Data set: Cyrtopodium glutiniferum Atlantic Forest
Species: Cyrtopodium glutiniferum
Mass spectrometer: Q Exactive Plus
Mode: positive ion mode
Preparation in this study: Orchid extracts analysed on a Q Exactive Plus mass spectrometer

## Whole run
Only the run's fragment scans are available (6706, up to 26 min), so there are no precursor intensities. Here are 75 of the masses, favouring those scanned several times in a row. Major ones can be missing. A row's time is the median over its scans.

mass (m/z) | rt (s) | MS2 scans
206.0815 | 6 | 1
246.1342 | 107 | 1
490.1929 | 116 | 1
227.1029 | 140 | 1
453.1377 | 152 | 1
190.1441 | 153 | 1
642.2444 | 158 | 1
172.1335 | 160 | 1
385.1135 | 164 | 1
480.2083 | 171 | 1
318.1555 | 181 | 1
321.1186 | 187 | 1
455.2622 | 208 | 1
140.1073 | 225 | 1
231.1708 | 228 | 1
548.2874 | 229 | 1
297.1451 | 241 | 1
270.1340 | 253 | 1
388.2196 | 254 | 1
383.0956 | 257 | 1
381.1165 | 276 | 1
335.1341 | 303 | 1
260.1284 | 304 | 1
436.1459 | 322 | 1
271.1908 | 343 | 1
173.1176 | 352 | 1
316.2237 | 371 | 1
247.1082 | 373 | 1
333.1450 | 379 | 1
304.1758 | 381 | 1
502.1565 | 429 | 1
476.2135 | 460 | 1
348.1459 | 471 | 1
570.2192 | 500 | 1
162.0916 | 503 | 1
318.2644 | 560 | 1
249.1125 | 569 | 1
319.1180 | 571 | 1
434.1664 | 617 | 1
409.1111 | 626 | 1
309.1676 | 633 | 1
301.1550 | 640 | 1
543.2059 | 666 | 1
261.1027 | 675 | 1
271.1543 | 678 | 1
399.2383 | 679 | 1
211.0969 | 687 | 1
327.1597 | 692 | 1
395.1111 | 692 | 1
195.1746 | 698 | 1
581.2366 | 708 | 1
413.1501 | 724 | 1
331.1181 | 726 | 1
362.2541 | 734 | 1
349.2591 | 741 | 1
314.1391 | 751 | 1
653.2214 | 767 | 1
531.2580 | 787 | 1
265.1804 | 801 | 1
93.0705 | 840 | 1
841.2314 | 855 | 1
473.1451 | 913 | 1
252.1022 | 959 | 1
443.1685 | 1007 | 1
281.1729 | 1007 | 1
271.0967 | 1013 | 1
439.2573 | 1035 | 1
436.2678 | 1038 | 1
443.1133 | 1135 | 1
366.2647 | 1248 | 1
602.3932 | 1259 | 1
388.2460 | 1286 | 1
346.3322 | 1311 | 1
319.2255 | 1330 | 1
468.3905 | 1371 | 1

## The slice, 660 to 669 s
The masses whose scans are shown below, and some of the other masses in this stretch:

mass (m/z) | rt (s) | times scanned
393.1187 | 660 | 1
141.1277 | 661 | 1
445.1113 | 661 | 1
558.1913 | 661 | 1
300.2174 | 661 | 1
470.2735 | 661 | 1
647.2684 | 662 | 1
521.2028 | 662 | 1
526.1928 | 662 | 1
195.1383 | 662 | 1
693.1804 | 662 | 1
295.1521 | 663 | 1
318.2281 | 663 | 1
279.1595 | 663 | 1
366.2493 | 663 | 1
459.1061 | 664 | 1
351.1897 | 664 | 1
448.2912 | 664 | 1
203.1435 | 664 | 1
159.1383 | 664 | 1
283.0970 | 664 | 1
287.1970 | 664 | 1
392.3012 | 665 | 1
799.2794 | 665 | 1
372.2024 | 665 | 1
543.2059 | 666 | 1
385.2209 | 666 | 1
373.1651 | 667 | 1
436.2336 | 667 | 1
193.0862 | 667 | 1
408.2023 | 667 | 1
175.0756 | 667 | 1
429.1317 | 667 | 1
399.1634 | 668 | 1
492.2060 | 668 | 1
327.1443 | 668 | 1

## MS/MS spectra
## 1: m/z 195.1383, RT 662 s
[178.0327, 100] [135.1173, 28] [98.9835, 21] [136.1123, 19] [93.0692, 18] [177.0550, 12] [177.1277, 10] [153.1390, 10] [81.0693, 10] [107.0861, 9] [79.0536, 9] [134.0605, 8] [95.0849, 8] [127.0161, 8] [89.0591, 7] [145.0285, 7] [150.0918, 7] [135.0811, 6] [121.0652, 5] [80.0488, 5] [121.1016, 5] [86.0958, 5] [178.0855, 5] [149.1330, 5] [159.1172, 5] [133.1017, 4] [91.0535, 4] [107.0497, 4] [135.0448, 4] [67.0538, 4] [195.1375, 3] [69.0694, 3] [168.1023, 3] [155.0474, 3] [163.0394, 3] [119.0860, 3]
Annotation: Composition C12H19O2+; not identified further. This ion alone may not settle the call. Some main peaks are unassigned, so the spectrum may be mixed.

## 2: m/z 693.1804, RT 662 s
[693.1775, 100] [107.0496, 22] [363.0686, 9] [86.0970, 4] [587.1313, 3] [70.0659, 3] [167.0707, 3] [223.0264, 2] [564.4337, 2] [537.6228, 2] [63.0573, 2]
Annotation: Small ions: 107.0496 C7H7O+, 86.0970 C5H12N+, 70.0659 C4H8N+. Commonly read as 86.0970 (leucine or isoleucine immonium), though other structures fit.

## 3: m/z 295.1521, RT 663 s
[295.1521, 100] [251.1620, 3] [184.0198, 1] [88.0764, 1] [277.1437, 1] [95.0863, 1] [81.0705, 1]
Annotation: Composition C14H24NaO5+; not identified further. This ion alone may not settle the call.

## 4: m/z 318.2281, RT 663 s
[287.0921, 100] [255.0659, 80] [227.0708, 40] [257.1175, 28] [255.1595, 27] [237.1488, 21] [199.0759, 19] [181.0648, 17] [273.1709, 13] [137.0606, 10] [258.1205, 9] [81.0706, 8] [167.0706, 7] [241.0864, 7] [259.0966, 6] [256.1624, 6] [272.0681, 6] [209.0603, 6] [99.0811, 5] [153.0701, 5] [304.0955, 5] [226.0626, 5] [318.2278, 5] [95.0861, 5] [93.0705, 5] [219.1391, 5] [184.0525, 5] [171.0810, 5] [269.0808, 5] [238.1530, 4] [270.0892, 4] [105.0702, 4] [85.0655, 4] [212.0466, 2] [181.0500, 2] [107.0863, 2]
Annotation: Composition C16H32NO5+; not identified further. This scan alone may not settle the call. Some main peaks are unassigned, so the spectrum may be mixed.

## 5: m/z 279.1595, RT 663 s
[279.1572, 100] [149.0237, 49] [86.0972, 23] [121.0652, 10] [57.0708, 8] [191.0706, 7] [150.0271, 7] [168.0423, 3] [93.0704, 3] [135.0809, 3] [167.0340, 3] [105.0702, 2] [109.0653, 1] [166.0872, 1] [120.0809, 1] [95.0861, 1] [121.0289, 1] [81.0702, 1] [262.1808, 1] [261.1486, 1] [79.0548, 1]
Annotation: Small ions: 149.0237 C8H5O3+, 135.0809 C9H11O+, 121.0652 C8H9O+, 93.0704 C7H9+, 86.0972 C5H12N+. Commonly read as 149.0237 (phthalate), 86.0972 (leucine or isoleucine immonium), though other structures fit.

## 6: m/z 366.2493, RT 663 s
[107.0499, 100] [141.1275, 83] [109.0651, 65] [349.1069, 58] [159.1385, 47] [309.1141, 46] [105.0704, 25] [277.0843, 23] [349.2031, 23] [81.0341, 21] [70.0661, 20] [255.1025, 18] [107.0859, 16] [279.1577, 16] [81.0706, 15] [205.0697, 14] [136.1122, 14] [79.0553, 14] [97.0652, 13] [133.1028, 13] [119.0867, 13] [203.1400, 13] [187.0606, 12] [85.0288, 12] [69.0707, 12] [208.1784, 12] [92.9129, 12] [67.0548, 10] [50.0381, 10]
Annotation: Small ions: 159.1385 C9H19O2+, 109.0651 C7H9O+, 107.0859 C8H11+, 107.0499 C7H7O+, 105.0704 C8H9+, 97.0652 C6H9O+, 85.0288 C4H5O2+, 81.0706 C6H9+, 81.0341 C5H5O+, 69.0707 C5H9+, 67.0548 C5H7+.

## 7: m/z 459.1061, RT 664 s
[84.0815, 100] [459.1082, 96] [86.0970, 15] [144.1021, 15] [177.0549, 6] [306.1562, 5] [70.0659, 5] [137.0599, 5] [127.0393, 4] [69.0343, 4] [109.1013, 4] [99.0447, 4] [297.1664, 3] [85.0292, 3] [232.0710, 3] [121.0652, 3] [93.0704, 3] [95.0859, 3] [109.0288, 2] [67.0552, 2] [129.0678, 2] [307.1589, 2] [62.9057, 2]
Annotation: Small ions: 86.0970 C5H12N+, 84.0815 C5H10N+, 70.0659 C4H8N+. Commonly read as 86.0970 (leucine or isoleucine immonium), 84.0815 (lysine or pipecolate immonium), though other structures fit.

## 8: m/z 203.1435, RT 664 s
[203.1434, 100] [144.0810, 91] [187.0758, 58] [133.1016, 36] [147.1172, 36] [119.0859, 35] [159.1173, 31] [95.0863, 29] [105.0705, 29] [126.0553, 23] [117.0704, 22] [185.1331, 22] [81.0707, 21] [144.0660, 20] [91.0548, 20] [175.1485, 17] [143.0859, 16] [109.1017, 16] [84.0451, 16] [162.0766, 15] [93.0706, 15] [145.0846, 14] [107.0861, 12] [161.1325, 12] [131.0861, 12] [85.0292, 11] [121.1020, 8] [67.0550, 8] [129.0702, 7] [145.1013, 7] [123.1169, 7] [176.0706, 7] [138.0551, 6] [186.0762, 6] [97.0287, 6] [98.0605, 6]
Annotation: Composition C14H19O+; not identified further. (p = 1.00).
Assigned peaks: 203.1434 = C14H19O+ precursor; 185.1331 = C14H17+ (H2O lost); 175.1485 = C13H19+ (CO lost); 161.1325 = C12H17+ (C2H2O lost); 159.1173 = C12H15+ (C2H4O lost); 147.1172 = C11H15+ (C3H4O lost); 145.1013 = C11H13+ (C3H6O lost); 143.0859 = C11H11+ (C3H8O lost); 133.1016 = C10H13+ (C4H6O lost); 131.0861 = C10H11+ (C4H8O lost); 129.0702 = C10H9+ (C4H10O lost); 123.1169 = C9H15+ (C5H4O lost); 121.1020 = C9H13+ (C5H6O lost); 119.0859 = C9H11+ (C5H8O lost); 117.0704 = C9H9+ (C5H10O lost); 109.1017 = C8H13+ (C6H6O lost); 107.0861 = C8H11+ (C6H8O lost); 105.0705 = C8H9+ (C6H10O lost); 95.0863 = C7H11+ (C7H8O lost); 93.0706 = C7H9+ (C7H10O lost); 91.0548 = C7H7+ (C7H12O lost); 81.0707 = C6H9+ (C8H10O lost); 67.0550 = C5H7+ (C9H12O lost)

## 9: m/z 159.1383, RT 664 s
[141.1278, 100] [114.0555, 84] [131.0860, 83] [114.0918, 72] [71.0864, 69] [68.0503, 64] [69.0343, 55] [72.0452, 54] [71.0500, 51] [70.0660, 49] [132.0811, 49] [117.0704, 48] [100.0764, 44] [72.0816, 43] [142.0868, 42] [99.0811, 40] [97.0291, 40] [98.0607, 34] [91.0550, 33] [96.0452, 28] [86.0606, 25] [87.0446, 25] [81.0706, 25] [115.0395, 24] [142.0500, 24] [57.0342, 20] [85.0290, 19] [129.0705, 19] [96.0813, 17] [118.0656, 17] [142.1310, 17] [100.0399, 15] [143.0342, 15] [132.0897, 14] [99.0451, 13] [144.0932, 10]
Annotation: Mass differences fit H2O to 141.1278. Small ions: 141.1278 C9H17O+, 114.0918 C6H12NO+, 100.0764 C5H10NO+, 99.0811 C6H11O+, 87.0446 C4H7O2+, 86.0606 C4H8NO+, 71.0864 C5H11+, 57.0342 C3H5O+.

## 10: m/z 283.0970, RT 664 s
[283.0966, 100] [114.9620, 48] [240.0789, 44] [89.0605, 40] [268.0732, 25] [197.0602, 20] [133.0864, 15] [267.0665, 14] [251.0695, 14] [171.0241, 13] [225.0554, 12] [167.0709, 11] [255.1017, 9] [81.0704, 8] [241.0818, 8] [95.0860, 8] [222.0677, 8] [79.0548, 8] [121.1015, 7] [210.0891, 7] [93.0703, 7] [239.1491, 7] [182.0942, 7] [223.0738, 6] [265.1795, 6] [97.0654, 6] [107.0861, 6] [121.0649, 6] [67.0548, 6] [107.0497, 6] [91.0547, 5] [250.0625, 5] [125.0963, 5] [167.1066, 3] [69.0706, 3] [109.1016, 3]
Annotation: Ion formula probably C17H15O4+.

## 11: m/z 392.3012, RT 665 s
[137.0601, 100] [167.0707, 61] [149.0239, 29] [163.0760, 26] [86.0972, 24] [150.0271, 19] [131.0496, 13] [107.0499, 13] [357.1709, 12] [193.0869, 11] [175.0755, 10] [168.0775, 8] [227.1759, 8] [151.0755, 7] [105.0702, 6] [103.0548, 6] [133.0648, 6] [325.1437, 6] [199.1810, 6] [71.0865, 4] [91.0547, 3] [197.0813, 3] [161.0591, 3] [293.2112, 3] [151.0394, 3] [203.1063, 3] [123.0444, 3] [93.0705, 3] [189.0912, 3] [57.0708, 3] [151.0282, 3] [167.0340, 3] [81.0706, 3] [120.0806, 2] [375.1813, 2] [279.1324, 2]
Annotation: Tentative formulas, best first: C20H42NO6+ 0.77. Under C20H42NO6+: assigned ions: 193.0869 C11H13O3+, 175.0755 C11H11O2+, 167.0707 C9H11O3+, 163.0760 C10H11O2+, 151.0755 C9H11O2+, 137.0601 C8H9O2+, 133.0648 C9H9O+, 131.0496 C9H7O+, 107.0499 C7H7O+, 105.0702 C8H9+, 103.0548 C8H7+, 71.0865 C5H11+.

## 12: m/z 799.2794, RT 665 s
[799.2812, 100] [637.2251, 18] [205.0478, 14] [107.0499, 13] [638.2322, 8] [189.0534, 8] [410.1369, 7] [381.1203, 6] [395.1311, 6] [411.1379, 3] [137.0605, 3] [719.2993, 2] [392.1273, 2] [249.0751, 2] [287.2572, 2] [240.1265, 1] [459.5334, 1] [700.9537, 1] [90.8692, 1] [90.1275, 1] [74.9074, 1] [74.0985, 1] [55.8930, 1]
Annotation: Small ions: 137.0605 C8H9O2+, 107.0499 C7H7O+.

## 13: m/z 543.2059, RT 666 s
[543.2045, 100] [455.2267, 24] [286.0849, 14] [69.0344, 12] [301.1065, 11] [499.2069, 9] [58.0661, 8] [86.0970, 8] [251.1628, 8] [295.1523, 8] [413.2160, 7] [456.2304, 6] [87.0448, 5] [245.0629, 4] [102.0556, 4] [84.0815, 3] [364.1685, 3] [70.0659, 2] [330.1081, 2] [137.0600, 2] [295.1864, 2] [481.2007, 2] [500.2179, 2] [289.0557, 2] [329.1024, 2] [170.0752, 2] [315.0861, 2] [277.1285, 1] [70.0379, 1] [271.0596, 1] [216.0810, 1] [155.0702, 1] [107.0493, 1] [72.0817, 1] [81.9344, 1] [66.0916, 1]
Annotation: Small ions: 102.0556 C4H8NO2+, 87.0448 C4H7O2+, 86.0970 C5H12N+, 84.0815 C5H10N+, 70.0659 C4H8N+, 69.0344 C4H5O+. Commonly read as 86.0970 (leucine or isoleucine immonium), though other structures fit.

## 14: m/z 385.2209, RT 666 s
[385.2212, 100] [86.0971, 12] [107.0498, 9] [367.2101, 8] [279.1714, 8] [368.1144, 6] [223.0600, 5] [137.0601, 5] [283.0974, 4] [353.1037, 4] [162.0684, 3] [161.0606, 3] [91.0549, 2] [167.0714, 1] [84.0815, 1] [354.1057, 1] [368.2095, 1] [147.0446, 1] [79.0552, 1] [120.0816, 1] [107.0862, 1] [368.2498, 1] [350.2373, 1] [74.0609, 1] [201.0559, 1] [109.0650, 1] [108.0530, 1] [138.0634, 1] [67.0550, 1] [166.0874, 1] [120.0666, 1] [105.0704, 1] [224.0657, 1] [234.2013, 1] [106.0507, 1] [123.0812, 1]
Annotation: Small ions: 167.0714 C9H11O3+, 166.0874 C9H12NO2+, 120.0816 C8H10N+, 120.0666 C4H10NO3+, 109.0650 C7H9O+, 107.0862 C8H11+, 107.0498 C7H7O+, 106.0507 C3H8NO3+, 105.0704 C8H9+, 91.0549 C7H7+, 86.0971 C5H12N+, 84.0815 C5H10N+, 74.0609 C3H8NO+, 67.0550 C5H7+. Commonly read as 91.0549 (benzyl or tropylium), 86.0971 (leucine or isoleucine immonium), though other structures fit.

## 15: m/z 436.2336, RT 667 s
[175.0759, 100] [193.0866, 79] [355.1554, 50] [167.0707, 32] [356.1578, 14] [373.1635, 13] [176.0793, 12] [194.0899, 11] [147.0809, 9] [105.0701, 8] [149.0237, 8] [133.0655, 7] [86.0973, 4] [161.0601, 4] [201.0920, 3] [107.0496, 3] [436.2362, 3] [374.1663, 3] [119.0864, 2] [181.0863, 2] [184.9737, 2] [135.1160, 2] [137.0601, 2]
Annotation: Ion C23H34NO7+, likely [M+NH4]+ of C23H30O7; structure open. (p = 0.75).
Assigned peaks: 436.2362 = C23H34NO7+ precursor; 355.1554 = C21H23O5+; 193.0866 = C11H13O3+; 175.0759 = C11H11O2+; 167.0707 = C9H11O3+; 149.0237 = C8H5O3+; 147.0809 = C10H11O+; 133.0655 = C9H9O+; 105.0701 = C8H9+

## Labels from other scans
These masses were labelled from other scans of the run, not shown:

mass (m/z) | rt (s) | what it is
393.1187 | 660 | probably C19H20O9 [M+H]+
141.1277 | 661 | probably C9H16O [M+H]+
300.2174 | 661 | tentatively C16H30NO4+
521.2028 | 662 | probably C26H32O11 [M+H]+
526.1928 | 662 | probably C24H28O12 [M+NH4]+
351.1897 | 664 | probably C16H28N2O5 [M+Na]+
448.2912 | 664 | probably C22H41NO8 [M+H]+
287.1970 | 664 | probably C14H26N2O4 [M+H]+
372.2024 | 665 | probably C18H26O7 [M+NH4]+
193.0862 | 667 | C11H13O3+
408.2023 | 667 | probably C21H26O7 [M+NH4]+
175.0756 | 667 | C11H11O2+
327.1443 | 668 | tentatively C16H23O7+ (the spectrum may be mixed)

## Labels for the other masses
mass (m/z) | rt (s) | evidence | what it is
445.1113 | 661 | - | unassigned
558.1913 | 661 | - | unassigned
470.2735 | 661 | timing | probably [M+Na]+ of the molecule that gives 448.2912 (C22H41NO8)
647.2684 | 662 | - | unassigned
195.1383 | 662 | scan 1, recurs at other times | probably C12H19O2+ (the spectrum may be mixed) (perhaps background, or a peak's tail)
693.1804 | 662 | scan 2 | unassigned
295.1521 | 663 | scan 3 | probably C14H24NaO5+
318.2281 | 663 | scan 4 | probably C16H32NO5+ (the spectrum may be mixed)
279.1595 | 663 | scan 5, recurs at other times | unassigned (perhaps background, or a peak's tail)
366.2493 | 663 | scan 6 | unassigned
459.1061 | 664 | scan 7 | unassigned
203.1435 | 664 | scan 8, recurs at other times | C14H19O+ (perhaps background, or a peak's tail)
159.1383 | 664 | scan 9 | unassigned
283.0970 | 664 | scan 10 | tentatively C17H15O4+
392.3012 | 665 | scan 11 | unassigned
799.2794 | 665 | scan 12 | unassigned
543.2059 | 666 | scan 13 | unassigned
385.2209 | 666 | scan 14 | unassigned
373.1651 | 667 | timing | probably [M+H-H2O]+ of the molecule that gives 408.2023 (C21H26O7)
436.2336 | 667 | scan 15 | probably C23H30O7 [M+NH4]+
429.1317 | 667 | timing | probably [M+K]+ of the molecule that gives 408.2023 (C21H26O7)
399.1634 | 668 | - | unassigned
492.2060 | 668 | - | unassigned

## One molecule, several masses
- At 664 s, 2 masses probably come from one molecule, C22H41NO8: 448.2912 [M+H]+ and 470.2735 [M+Na]+.
- At 667 s, 3 masses probably come from one molecule, C21H26O7: 408.2023 [M+NH4]+, 429.1317 [M+K]+ and 373.1651 [M+H-H2O]+.